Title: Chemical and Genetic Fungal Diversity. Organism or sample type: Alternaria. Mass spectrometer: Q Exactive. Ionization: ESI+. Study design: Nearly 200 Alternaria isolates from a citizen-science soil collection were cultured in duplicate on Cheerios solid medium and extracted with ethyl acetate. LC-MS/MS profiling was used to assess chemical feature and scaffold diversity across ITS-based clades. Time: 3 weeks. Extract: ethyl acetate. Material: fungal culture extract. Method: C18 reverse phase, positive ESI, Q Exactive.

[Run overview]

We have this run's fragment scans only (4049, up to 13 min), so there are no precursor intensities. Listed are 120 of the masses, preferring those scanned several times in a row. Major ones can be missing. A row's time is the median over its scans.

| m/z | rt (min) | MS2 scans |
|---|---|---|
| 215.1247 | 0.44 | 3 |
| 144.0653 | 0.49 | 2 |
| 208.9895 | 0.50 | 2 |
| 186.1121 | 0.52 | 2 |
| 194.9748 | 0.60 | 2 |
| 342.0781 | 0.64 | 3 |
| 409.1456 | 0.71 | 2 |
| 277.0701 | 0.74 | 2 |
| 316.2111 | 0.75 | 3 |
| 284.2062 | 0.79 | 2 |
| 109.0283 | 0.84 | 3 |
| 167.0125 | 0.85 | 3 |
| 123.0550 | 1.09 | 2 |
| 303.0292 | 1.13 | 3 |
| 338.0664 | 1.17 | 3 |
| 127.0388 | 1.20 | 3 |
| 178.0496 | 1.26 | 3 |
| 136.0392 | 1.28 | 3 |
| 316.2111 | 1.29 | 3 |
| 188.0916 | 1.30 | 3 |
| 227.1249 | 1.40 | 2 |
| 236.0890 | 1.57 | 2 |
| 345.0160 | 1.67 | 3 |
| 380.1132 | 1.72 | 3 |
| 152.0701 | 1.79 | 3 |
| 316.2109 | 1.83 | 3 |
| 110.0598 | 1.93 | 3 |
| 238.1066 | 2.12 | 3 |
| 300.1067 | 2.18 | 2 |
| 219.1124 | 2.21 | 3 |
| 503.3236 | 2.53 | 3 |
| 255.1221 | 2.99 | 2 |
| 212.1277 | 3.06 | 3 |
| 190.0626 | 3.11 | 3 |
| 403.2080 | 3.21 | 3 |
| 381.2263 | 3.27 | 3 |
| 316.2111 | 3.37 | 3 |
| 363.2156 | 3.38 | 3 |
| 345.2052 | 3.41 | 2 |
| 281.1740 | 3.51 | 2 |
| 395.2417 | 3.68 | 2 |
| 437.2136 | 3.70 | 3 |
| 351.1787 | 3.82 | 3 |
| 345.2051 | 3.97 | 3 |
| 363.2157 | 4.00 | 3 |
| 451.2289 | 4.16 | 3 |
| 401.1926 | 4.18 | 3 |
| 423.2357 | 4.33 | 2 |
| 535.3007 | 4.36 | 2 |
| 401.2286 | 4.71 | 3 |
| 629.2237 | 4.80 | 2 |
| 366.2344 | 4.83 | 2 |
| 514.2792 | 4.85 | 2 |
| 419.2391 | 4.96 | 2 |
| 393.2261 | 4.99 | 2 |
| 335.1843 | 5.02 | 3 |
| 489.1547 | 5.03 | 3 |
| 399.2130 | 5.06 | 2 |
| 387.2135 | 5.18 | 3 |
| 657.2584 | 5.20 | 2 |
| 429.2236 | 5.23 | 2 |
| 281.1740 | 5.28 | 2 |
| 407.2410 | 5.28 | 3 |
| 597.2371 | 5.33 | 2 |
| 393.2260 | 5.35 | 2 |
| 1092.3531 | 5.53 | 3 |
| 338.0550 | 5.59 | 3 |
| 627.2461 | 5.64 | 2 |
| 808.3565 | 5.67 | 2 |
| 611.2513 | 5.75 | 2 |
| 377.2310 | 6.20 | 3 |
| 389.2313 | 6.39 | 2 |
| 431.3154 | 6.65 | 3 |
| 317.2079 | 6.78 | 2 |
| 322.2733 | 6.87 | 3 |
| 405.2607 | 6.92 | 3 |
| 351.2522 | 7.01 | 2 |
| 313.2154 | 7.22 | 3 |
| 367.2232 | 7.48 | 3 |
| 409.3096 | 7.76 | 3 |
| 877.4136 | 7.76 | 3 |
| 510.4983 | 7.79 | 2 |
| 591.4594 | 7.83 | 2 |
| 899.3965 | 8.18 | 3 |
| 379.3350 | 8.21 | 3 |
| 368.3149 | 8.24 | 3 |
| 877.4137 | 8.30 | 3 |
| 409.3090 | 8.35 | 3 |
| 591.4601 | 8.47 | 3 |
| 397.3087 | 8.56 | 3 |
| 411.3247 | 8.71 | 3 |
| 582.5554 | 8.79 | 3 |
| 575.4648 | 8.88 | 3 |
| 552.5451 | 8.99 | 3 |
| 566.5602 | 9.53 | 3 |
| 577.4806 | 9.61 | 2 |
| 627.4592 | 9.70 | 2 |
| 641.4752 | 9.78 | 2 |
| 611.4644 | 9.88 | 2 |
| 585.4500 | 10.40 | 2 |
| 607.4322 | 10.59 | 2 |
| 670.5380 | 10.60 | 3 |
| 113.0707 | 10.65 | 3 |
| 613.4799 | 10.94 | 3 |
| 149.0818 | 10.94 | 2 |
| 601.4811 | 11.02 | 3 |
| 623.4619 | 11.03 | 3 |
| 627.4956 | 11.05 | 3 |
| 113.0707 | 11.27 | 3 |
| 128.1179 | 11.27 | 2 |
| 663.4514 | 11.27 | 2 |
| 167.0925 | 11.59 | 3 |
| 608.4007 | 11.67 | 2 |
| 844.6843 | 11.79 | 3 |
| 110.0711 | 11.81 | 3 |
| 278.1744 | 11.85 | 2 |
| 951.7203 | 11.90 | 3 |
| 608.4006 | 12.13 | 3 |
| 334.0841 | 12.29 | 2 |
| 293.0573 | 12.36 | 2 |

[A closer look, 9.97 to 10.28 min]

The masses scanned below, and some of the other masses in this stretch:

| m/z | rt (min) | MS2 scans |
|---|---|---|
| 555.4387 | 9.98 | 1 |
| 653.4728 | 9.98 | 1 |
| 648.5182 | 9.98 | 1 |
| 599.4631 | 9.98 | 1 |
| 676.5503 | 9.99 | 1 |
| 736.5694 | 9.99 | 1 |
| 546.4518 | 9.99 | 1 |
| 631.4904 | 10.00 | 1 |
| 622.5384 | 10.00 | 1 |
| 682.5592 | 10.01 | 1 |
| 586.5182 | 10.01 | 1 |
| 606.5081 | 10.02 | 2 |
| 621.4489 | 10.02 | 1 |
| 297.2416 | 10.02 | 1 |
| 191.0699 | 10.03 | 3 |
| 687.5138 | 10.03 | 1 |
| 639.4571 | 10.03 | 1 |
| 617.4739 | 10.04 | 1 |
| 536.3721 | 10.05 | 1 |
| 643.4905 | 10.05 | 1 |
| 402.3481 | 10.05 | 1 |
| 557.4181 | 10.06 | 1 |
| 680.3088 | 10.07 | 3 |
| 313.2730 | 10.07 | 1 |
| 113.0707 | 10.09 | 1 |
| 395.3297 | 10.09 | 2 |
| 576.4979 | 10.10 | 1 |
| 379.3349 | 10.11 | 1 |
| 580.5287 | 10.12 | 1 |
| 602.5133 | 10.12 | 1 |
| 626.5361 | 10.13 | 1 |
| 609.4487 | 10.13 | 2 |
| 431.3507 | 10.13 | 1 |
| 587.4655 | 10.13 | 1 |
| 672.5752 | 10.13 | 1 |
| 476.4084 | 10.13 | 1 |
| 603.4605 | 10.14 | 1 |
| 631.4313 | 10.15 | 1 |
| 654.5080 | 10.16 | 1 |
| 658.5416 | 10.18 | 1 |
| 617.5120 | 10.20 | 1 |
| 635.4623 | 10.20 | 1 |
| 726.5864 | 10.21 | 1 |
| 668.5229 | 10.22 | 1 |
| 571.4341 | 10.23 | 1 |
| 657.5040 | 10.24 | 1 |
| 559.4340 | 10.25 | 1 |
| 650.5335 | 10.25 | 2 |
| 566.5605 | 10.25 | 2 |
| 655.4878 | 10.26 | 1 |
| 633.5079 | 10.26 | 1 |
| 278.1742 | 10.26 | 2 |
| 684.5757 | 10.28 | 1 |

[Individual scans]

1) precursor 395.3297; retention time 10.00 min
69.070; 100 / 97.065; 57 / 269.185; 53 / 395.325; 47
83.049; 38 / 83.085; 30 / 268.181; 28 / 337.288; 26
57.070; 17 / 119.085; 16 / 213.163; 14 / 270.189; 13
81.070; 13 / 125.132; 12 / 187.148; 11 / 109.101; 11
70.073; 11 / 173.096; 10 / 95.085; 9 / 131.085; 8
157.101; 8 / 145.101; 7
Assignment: Likely formula C28H42O ([M+H]+, ion C28H43O+). Confidence 0.75. Likely class: Steroids and steroid derivatives.
Peaks: 337.288: C25H37+ (C3H6O lost); 268.181: C19H24O+•; 213.163: C16H21+; 187.148: C14H19+; 173.096: C12H13O+; 157.101: C12H13+; 145.101: C11H13+; 131.085: C10H11+; 125.132: C9H17+; 119.085: C9H11+; 109.101: C8H13+; 97.065: C6H9O+; 95.085: C7H11+; 83.085: C6H11+; 83.049: C5H7O+; 81.070: C6H9+; 69.070: C5H9+; 57.070: C4H9+
Structure candidates for C28H42O [M+H]+, most likely first: CC(C)C(C)C=CC(C)C1CCC2C3C=CC4=CC(=O)CCC4(C)C3CCC12C (0.32); CC(C)C(C)C=CC(C)C1CCC2C1CCC1C3(C)CCC(=O)C=C3C=CC21C (0.10); other (0.58)

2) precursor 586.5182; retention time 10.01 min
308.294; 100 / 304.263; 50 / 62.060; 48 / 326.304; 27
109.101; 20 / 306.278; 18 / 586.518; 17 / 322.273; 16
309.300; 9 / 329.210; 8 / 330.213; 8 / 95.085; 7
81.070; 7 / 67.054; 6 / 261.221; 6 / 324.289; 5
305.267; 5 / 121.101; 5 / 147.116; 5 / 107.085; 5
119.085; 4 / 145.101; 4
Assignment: Best ion formula, uncertain: C38H68NO3+. Confidence 0.78.
Peaks: 586.518: C38H68NO3+ precursor; 326.304: C20H40NO2+; 324.289: C20H38NO2+; 322.273: C20H36NO2+; 308.294: C20H38NO+; 306.278: C20H36NO+; 304.263: C20H34NO+; 261.221: C18H29O+; 147.116: C11H15+; 109.101: C8H13+; 107.085: C8H11+; 95.085: C7H11+; 81.070: C6H9+; 67.054: C5H7+; 62.060: C2H8NO+

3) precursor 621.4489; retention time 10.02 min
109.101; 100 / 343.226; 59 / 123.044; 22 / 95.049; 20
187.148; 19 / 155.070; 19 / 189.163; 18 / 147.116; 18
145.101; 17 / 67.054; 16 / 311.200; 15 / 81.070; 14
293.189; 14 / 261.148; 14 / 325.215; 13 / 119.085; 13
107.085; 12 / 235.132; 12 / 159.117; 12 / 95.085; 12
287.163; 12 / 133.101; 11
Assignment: By mass alone: 159.117 C12H15+, 155.070 C8H11O3+, 147.116 C11H15+, 145.101 C11H13+, 133.101 C10H13+, 123.044 C7H7O2+, 119.085 C9H11+, 109.101 C8H13+, 107.085 C8H11+, 95.085 C7H11+, 95.049 C6H7O+, 81.070 C6H9+, 67.054 C5H7+. Ranked ion formulas (unconfirmed): C40H61O5+ 0.33. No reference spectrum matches.

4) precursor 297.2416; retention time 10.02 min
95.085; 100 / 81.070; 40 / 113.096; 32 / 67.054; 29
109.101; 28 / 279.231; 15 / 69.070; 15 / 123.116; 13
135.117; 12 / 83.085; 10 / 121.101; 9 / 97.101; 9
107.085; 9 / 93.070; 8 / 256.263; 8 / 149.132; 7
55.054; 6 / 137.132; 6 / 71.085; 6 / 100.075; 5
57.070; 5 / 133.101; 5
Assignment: Tentatively the lipid FA 18:1;O2 (C18H34O4, [M+H-H2O]+). Confidence 0.54.
Peaks: 279.231: C18H31O2+ (H2O lost); 149.132: C11H17+; 137.132: C10H17+; 135.117: C10H15+; 133.101: C10H13+; 123.116: C9H15+; 113.096: C7H13O+; 109.101: C8H13+; 107.085: C8H11+; 97.101: C7H13+; 95.085: C7H11+; 93.070: C7H9+; 83.085: C6H11+; 81.070: C6H9+; 71.085: C5H11+; 69.070: C5H9+; 67.054: C5H7+; 57.070: C4H9+; 55.054: C4H7+

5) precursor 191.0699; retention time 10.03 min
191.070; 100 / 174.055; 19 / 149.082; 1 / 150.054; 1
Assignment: Best ion formula, uncertain: C11H11O3+. Another ion of the same compound would help confirm this.

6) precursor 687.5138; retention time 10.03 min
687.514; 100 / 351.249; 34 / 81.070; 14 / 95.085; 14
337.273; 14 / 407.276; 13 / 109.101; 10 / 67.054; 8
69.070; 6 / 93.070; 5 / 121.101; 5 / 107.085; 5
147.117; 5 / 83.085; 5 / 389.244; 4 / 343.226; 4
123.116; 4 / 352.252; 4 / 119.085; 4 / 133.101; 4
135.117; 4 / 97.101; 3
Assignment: Likely formula C40H72O7 ([M+Na]+, ion C40H72NaO7+). Another ion of the same compound would help confirm this. Confidence 0.84.
Peaks: 687.514: C40H72NaO7+ precursor; 407.276: C22H40NaO5+; 351.249: C19H36NaO4+; 343.226: C22H31O3+; 337.273: C21H37O3+; 147.117: C11H15+; 135.117: C10H15+; 133.101: C10H13+; 123.116: C9H15+; 119.085: C9H11+; 109.101: C8H13+; 107.085: C8H11+; 97.101: C7H13+; 95.085: C7H11+; 93.070: C7H9+; 83.085: C6H11+; 81.070: C6H9+; 69.070: C5H9+; 67.054: C5H7+

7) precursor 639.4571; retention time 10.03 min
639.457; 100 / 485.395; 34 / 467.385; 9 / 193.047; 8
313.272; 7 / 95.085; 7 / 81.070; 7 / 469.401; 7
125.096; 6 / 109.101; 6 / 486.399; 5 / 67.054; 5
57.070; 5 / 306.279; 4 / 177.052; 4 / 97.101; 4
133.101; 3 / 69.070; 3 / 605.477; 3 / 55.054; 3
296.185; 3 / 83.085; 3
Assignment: By mass alone: 133.101 C10H13+, 125.096 C8H13O+, 109.101 C8H13+, 97.101 C7H13+, 95.085 C7H11+, 83.085 C6H11+, 81.070 C6H9+, 69.070 C5H9+, 67.054 C5H7+, 57.070 C4H9+, 55.054 C4H7+. No confident formula. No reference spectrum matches.

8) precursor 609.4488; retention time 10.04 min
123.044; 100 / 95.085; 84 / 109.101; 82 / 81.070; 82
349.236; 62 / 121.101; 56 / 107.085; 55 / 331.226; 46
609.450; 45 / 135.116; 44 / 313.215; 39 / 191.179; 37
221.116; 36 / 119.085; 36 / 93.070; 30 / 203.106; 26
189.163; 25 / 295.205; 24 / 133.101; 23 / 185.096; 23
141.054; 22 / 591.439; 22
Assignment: Best ion formula, uncertain: C37H62NaO5+. Another ion of the same compound would help confirm this. Confidence 0.63.
Peaks: 609.450: C37H62NaO5+ precursor; 591.439: C37H60NaO4+ (H2O lost); 349.236: C21H33O4+; 331.226: C21H31O3+; 313.215: C21H29O2+; 295.205: C21H27O+; 221.116: C13H17O3+; 203.106: C13H15O2+; 191.179: C14H23+; 189.163: C14H21+; 185.096: C13H13O+; 141.054: C7H9O3+; 135.116: C10H15+; 133.101: C10H13+; 123.044: C7H7O2+; 119.085: C9H11+; 109.101: C8H13+; 107.085: C8H11+; 95.085: C7H11+; 93.070: C7H9+; 81.070: C6H9+

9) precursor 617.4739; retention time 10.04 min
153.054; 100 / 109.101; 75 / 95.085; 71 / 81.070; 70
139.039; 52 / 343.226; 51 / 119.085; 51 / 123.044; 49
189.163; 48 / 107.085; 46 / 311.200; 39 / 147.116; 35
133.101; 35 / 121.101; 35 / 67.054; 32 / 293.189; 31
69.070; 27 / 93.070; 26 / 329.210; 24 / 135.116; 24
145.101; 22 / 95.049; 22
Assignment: Best ion formula, uncertain: C36H66NaO6+. Another ion of the same compound would help confirm this. Confidence 0.67.
Peaks: 329.210: C21H29O3+; 311.200: C21H27O2+; 293.189: C21H25O+; 189.163: C14H21+; 153.054: C8H9O3+; 147.116: C11H15+; 145.101: C11H13+; 139.039: C7H7O3+; 135.116: C10H15+; 133.101: C10H13+; 123.044: C7H7O2+; 119.085: C9H11+; 109.101: C8H13+; 107.085: C8H11+; 95.085: C7H11+; 95.049: C6H7O+; 93.070: C7H9+; 81.070: C6H9+; 69.070: C5H9+; 67.054: C5H7+

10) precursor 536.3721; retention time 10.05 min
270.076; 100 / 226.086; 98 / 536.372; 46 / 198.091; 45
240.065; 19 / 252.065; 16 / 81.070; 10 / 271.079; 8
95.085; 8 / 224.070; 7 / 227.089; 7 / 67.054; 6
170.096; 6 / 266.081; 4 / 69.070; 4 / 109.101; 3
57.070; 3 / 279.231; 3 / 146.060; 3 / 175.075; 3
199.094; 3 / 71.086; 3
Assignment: Best ion formula, uncertain: C34H50NO4+. Confidence 0.81.
Peaks: 536.372: C34H50NO4+ precursor; 270.076: C15H12NO4+; 266.081: C16H12NO3+; 252.065: C15H10NO3+; 240.065: C14H10NO3+; 226.086: C14H12NO2+; 224.070: C14H10NO2+; 198.091: C13H12NO+; 170.096: C12H12N+; 95.085: C7H11+; 81.070: C6H9+; 67.054: C5H7+

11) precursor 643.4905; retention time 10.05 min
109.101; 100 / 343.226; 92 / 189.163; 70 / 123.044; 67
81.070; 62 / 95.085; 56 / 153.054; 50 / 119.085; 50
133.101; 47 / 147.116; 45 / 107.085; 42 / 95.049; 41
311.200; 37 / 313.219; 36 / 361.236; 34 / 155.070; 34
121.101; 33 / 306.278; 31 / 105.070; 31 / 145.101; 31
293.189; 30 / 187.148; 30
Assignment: Best ion formula, uncertain: C40H67O6+. A better scan would help confirm this. Confidence 0.54.
Peaks: 361.236: C22H33O4+; 343.226: C22H31O3+; 311.200: C21H27O2+; 293.189: C21H25O+; 189.163: C14H21+; 187.148: C14H19+; 155.070: C8H11O3+; 153.054: C8H9O3+; 147.116: C11H15+; 145.101: C11H13+; 133.101: C10H13+; 123.044: C7H7O2+; 119.085: C9H11+; 109.101: C8H13+; 107.085: C8H11+; 105.070: C8H9+; 95.085: C7H11+; 95.049: C6H7O+; 81.070: C6H9+

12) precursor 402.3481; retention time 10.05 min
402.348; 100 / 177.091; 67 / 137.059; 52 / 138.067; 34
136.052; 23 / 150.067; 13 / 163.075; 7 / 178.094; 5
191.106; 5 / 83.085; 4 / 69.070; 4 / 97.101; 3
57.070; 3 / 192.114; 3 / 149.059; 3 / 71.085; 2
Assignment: By mass alone: 137.059 C8H9O2+, 83.085 C6H11+, 69.070 C5H9+. No confident formula. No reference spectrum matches.

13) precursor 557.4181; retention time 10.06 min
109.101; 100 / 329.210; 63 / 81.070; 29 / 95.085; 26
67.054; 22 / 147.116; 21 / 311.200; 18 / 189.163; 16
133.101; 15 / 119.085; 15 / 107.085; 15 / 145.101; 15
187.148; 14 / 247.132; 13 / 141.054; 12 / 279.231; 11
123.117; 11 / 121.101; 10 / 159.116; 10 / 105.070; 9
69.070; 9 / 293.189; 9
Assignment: Best ion formula, uncertain: C35H57O5+. Confidence 0.77.
Peaks: 329.210: C21H29O3+; 311.200: C21H27O2+; 293.189: C21H25O+; 279.231: C18H31O2+; 247.132: C15H19O3+; 189.163: C14H21+; 187.148: C14H19+; 159.116: C12H15+; 147.116: C11H15+; 145.101: C11H13+; 141.054: C7H9O3+; 133.101: C10H13+; 123.117: C9H15+; 119.085: C9H11+; 109.101: C8H13+; 107.085: C8H11+; 105.070: C8H9+; 95.085: C7H11+; 81.070: C6H9+; 69.070: C5H9+; 67.054: C5H7+

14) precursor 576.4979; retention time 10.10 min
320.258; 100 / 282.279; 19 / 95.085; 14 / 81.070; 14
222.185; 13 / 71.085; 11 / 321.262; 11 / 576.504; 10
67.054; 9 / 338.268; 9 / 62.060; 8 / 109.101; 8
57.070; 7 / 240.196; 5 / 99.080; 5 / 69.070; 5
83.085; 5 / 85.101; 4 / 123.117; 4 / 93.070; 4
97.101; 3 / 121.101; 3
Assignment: Best ion formula, uncertain: C36H66NO4+. Another ion of the same compound would help confirm this. Confidence 0.63.
Peaks: 576.504: C36H66NO4+ precursor; 338.268: C20H36NO3+; 320.258: C20H34NO2+; 282.279: C18H36NO+; 240.196: C14H26NO2+; 222.185: C14H24NO+; 123.117: C9H15+; 109.101: C8H13+; 99.080: C6H11O+; 95.085: C7H11+; 85.101: C6H13+; 83.085: C6H11+; 81.070: C6H9+; 71.085: C5H11+; 69.070: C5H9+; 67.054: C5H7+; 62.060: C2H8NO+; 57.070: C4H9+

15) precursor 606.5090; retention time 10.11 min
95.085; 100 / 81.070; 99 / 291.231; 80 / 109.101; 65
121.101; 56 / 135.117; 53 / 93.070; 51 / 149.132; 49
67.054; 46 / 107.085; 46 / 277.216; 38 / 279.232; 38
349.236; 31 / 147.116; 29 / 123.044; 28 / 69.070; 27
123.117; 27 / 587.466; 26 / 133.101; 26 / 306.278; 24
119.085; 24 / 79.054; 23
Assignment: Best ion formula, uncertain: C37H68NO5+. Confidence 0.74.
Peaks: 349.236: C21H33O4+; 306.278: C20H36NO+; 291.231: C19H31O2+; 279.232: C18H31O2+; 277.216: C18H29O2+; 149.132: C11H17+; 147.116: C11H15+; 135.117: C10H15+; 133.101: C10H13+; 123.117: C9H15+; 123.044: C7H7O2+; 119.085: C9H11+; 109.101: C8H13+; 107.085: C8H11+; 95.085: C7H11+; 93.070: C7H9+; 81.070: C6H9+; 79.054: C6H7+; 69.070: C5H9+; 67.054: C5H7+

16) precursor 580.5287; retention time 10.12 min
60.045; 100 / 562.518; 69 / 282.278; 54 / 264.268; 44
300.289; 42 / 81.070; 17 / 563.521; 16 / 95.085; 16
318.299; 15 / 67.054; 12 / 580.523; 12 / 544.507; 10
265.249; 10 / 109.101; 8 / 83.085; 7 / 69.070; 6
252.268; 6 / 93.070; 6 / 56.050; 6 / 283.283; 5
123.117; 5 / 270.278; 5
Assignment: Tentatively the lipid Cer 36:2;O3 (C36H69NO4, [M+H]+). Confidence 0.51.
Peaks: 580.523: C36H70NO4+ precursor; 562.518: C36H68NO3+ (H2O lost); 544.507: C36H66NO2+ (2 H2O lost); 318.299: C18H40NO3+; 300.289: C18H38NO2+; 282.278: C18H36NO+; 270.278: C17H36NO+; 264.268: C18H34N+; 252.268: C17H34N+; 123.117: C9H15+; 109.101: C8H13+; 95.085: C7H11+; 93.070: C7H9+; 83.085: C6H11+; 81.070: C6H9+; 69.070: C5H9+; 67.054: C5H7+; 60.045: C2H6NO+; 56.050: C3H6N+

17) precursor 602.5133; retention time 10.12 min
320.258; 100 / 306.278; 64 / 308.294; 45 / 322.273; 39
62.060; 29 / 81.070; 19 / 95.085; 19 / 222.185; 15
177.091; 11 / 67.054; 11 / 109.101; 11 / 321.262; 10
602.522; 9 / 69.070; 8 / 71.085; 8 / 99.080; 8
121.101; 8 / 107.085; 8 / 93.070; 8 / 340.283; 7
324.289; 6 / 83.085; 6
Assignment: Best ion formula, uncertain: C38H68NO4+. A better scan would help confirm this. Confidence 0.74.
Peaks: 340.283: C20H38NO3+; 324.289: C20H38NO2+; 322.273: C20H36NO2+; 320.258: C20H34NO2+; 308.294: C20H38NO+; 306.278: C20H36NO+; 222.185: C14H24NO+; 177.091: C11H13O2+; 109.101: C8H13+; 107.085: C8H11+; 99.080: C6H11O+; 95.085: C7H11+; 93.070: C7H9+; 83.085: C6H11+; 81.070: C6H9+; 71.085: C5H11+; 69.070: C5H9+; 67.054: C5H7+; 62.060: C2H8NO+

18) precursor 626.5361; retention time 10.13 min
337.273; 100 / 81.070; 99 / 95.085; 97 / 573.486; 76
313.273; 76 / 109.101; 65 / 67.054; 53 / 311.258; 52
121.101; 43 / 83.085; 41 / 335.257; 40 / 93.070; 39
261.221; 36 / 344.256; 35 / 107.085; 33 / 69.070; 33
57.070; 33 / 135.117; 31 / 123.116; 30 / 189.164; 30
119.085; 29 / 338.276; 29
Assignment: Best ion formula, uncertain: C37H72NO6+.
Peaks: 573.486: C37H65O4+ (2 H2O + NH3 lost); 337.273: C21H37O3+; 335.257: C21H35O3+; 313.273: C19H37O3+; 311.258: C19H35O3+; 261.221: C18H29O+; 189.164: C14H21+; 135.117: C10H15+; 123.116: C9H15+; 119.085: C9H11+; 109.101: C8H13+; 107.085: C8H11+; 95.085: C7H11+; 93.070: C7H9+; 83.085: C6H11+; 81.070: C6H9+; 69.070: C5H9+; 67.054: C5H7+; 57.070: C4H9+

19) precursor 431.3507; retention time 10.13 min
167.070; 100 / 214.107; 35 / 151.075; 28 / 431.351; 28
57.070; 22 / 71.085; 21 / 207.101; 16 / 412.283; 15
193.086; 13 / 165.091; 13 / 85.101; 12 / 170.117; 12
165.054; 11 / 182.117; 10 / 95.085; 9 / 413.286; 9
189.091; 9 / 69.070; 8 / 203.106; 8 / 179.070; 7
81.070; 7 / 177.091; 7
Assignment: Likely formula C28H46O3 ([M+H]+, ion C28H47O3+). Confidence 0.74.
Peaks: 431.351: C28H47O3+ precursor; 207.101: C12H15O3+; 203.106: C13H15O2+; 193.086: C11H13O3+; 189.091: C12H13O2+; 179.070: C10H11O3+; 177.091: C11H13O2+; 167.070: C9H11O3+; 165.091: C10H13O2+; 165.054: C9H9O3+; 151.075: C9H11O2+; 95.085: C7H11+; 85.101: C6H13+; 81.070: C6H9+; 71.085: C5H11+; 69.070: C5H9+; 57.070: C4H9+
Structure candidates for C28H46O3 [M+H]+, most likely first: CC(=CCC1=C(O)C(C)=C(C)C(=O)C1=O)CCCC(C)CCCC(C)CCCC(C)C (0.25); CC1=C(C)C2=C(CCC(C)(CCCC(C)CCCC(C)CCCC(C)C)O2)C(=O)C1=O (0.19); 2-hexadecyl-2,7,8-trimethyl-3,4-dihydrochromene-5,6-dione, CCCCCCCCCCCCCCCCC1(C)CCC2=C(O1)C(C)=C(C)C(=O)C2=O (0.03); other (0.53)

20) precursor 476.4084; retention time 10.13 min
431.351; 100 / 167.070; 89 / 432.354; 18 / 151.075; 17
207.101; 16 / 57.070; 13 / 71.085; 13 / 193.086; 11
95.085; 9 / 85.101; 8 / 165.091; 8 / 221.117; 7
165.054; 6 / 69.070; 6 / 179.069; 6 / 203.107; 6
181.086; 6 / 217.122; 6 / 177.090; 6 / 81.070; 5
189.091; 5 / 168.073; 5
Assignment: Best ion formula, uncertain: C30H54NO3+. The call may need more than this one scan. Confidence 0.68.
Peaks: 431.351: C28H47O3+ (C2H7N lost); 221.117: C13H17O3+; 217.122: C14H17O2+; 207.101: C12H15O3+; 203.107: C13H15O2+; 193.086: C11H13O3+; 189.091: C12H13O2+; 181.086: C10H13O3+; 179.069: C10H11O3+; 177.090: C11H13O2+; 167.070: C9H11O3+; 165.091: C10H13O2+; 165.054: C9H9O3+; 151.075: C9H11O2+; 95.085: C7H11+; 85.101: C6H13+; 81.070: C6H9+; 71.085: C5H11+; 69.070: C5H9+; 57.070: C4H9+

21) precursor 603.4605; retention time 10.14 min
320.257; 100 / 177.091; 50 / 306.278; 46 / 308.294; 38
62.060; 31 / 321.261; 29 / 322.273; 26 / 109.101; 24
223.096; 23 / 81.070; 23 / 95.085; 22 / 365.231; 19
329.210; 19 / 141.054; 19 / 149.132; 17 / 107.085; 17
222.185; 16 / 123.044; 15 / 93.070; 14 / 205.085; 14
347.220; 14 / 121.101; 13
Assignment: Best ion formula, uncertain: C37H63O6+. Another ion of the same compound would help confirm this. Confidence 0.59.
Peaks: 365.231: C21H33O5+; 347.220: C21H31O4+; 329.210: C21H29O3+; 223.096: C12H15O4+; 205.085: C12H13O3+; 177.091: C11H13O2+; 149.132: C11H17+; 141.054: C7H9O3+; 123.044: C7H7O2+; 109.101: C8H13+; 107.085: C8H11+; 95.085: C7H11+; 93.070: C7H9+; 81.070: C6H9+

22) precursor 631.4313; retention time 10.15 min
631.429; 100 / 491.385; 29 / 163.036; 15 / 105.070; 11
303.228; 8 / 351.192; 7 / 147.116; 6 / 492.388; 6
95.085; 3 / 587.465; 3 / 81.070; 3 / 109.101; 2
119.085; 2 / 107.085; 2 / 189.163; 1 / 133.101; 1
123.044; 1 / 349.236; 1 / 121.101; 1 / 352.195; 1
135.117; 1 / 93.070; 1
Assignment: Likely formula C39H60O5 ([M+Na]+, ion C39H60NaO5+). Confidence 0.77.
Peaks: 631.429: C39H60NaO5+ precursor; 491.385: C32H52NaO2+; 351.192: C21H28NaO3+; 349.236: C21H33O4+; 303.228: C18H32NaO2+; 189.163: C14H21+; 163.036: C7H8NaO3+; 147.116: C11H15+; 133.101: C10H13+; 123.044: C7H7O2+; 119.085: C9H11+; 109.101: C8H13+; 107.085: C8H11+; 105.070: C8H9+; 95.085: C7H11+; 81.070: C6H9+

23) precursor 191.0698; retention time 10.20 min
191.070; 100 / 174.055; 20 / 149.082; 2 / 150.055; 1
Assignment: Best ion formula, uncertain: C11H11O3+. Another ion of the same compound would help confirm this.

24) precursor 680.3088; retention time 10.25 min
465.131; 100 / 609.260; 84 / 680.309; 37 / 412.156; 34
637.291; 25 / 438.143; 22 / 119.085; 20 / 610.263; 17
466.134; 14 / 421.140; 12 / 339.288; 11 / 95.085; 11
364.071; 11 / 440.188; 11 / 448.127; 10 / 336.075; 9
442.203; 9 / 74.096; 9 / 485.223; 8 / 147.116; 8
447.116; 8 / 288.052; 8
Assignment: By mass alone: 147.116 C11H15+, 119.085 C9H11+, 95.085 C7H11+, 74.096 C4H12N+. No confident formula. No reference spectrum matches.

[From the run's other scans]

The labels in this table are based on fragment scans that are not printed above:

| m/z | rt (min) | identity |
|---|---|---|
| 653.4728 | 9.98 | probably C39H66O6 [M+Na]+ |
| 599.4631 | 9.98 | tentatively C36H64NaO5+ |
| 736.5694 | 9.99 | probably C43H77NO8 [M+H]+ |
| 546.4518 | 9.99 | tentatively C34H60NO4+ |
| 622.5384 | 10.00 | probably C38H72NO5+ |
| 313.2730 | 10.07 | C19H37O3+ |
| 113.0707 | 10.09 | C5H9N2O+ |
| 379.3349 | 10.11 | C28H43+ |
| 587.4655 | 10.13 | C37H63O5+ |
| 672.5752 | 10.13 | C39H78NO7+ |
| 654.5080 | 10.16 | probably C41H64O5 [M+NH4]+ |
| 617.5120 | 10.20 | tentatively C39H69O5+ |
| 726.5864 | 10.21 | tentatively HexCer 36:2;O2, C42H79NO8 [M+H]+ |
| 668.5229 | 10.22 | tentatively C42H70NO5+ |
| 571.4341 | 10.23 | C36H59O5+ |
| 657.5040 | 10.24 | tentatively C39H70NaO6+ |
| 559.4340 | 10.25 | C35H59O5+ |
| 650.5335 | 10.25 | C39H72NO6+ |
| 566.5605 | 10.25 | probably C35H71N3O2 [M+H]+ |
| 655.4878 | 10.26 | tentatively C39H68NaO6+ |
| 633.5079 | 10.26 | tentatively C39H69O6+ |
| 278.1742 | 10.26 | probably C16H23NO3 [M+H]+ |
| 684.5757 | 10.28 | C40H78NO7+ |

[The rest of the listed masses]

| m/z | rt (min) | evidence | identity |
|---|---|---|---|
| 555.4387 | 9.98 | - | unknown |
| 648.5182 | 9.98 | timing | probably [M+NH4]+ of the molecule that gives 653.4728 (C39H66O6) |
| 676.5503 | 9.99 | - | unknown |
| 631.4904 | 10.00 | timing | probably [M+H]+ of the molecule that gives 653.4728 (C39H66O6) |
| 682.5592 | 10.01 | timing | probably [M+NH4]+ of the molecule that gives 687.5138 (C40H72O7) |
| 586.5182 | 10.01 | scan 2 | tentatively C38H68NO3+ |
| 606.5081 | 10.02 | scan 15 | tentatively C37H68NO5+ |
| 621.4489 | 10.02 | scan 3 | unknown |
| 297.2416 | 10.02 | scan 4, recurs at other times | tentatively FA 18:1;O2, C18H34O4 [M+H-H2O]+ (perhaps background, or a peak's tail) |
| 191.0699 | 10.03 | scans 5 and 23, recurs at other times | tentatively C11H11O3+ (perhaps background, or a peak's tail) |
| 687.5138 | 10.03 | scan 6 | probably C40H72O7 [M+Na]+ |
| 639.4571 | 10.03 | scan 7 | unknown |
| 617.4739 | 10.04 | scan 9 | tentatively C36H66NaO6+ |
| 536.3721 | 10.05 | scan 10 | tentatively C34H50NO4+ |
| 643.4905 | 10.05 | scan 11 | tentatively C40H67O6+ |
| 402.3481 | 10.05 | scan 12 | unknown |
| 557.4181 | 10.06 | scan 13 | tentatively C35H57O5+ |
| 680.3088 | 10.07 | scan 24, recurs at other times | unknown (perhaps background, or a peak's tail) |
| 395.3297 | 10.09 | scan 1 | probably C28H42O [M+H]+ |
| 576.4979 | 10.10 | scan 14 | tentatively C36H66NO4+ |
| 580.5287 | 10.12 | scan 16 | tentatively Cer 36:2;O3, C36H69NO4 [M+H]+ |
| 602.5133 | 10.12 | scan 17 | tentatively C38H68NO4+ |
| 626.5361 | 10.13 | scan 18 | tentatively C37H72NO6+ |
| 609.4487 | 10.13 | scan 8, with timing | tentatively C37H62NaO5+, though it may just be [M+H]+ of the molecule that gives 631.4313 (C39H60O5) |
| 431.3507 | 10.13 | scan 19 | probably C28H46O3 [M+H]+ |
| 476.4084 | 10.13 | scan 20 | tentatively C30H54NO3+ |
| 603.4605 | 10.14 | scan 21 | tentatively C37H63O6+ |
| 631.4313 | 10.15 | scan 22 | probably C39H60O5 [M+Na]+ |
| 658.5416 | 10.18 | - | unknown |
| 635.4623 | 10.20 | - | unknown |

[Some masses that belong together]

- At 9.98 min, 3 masses probably come from one molecule, C39H66O6: 653.4728 [M+Na]+, 631.4904 [M+H]+ and 648.5182 [M+NH4]+.
- At 10.03 min, 2 masses probably come from one molecule, C40H72O7: 687.5138 [M+Na]+ and 682.5592 [M+NH4]+.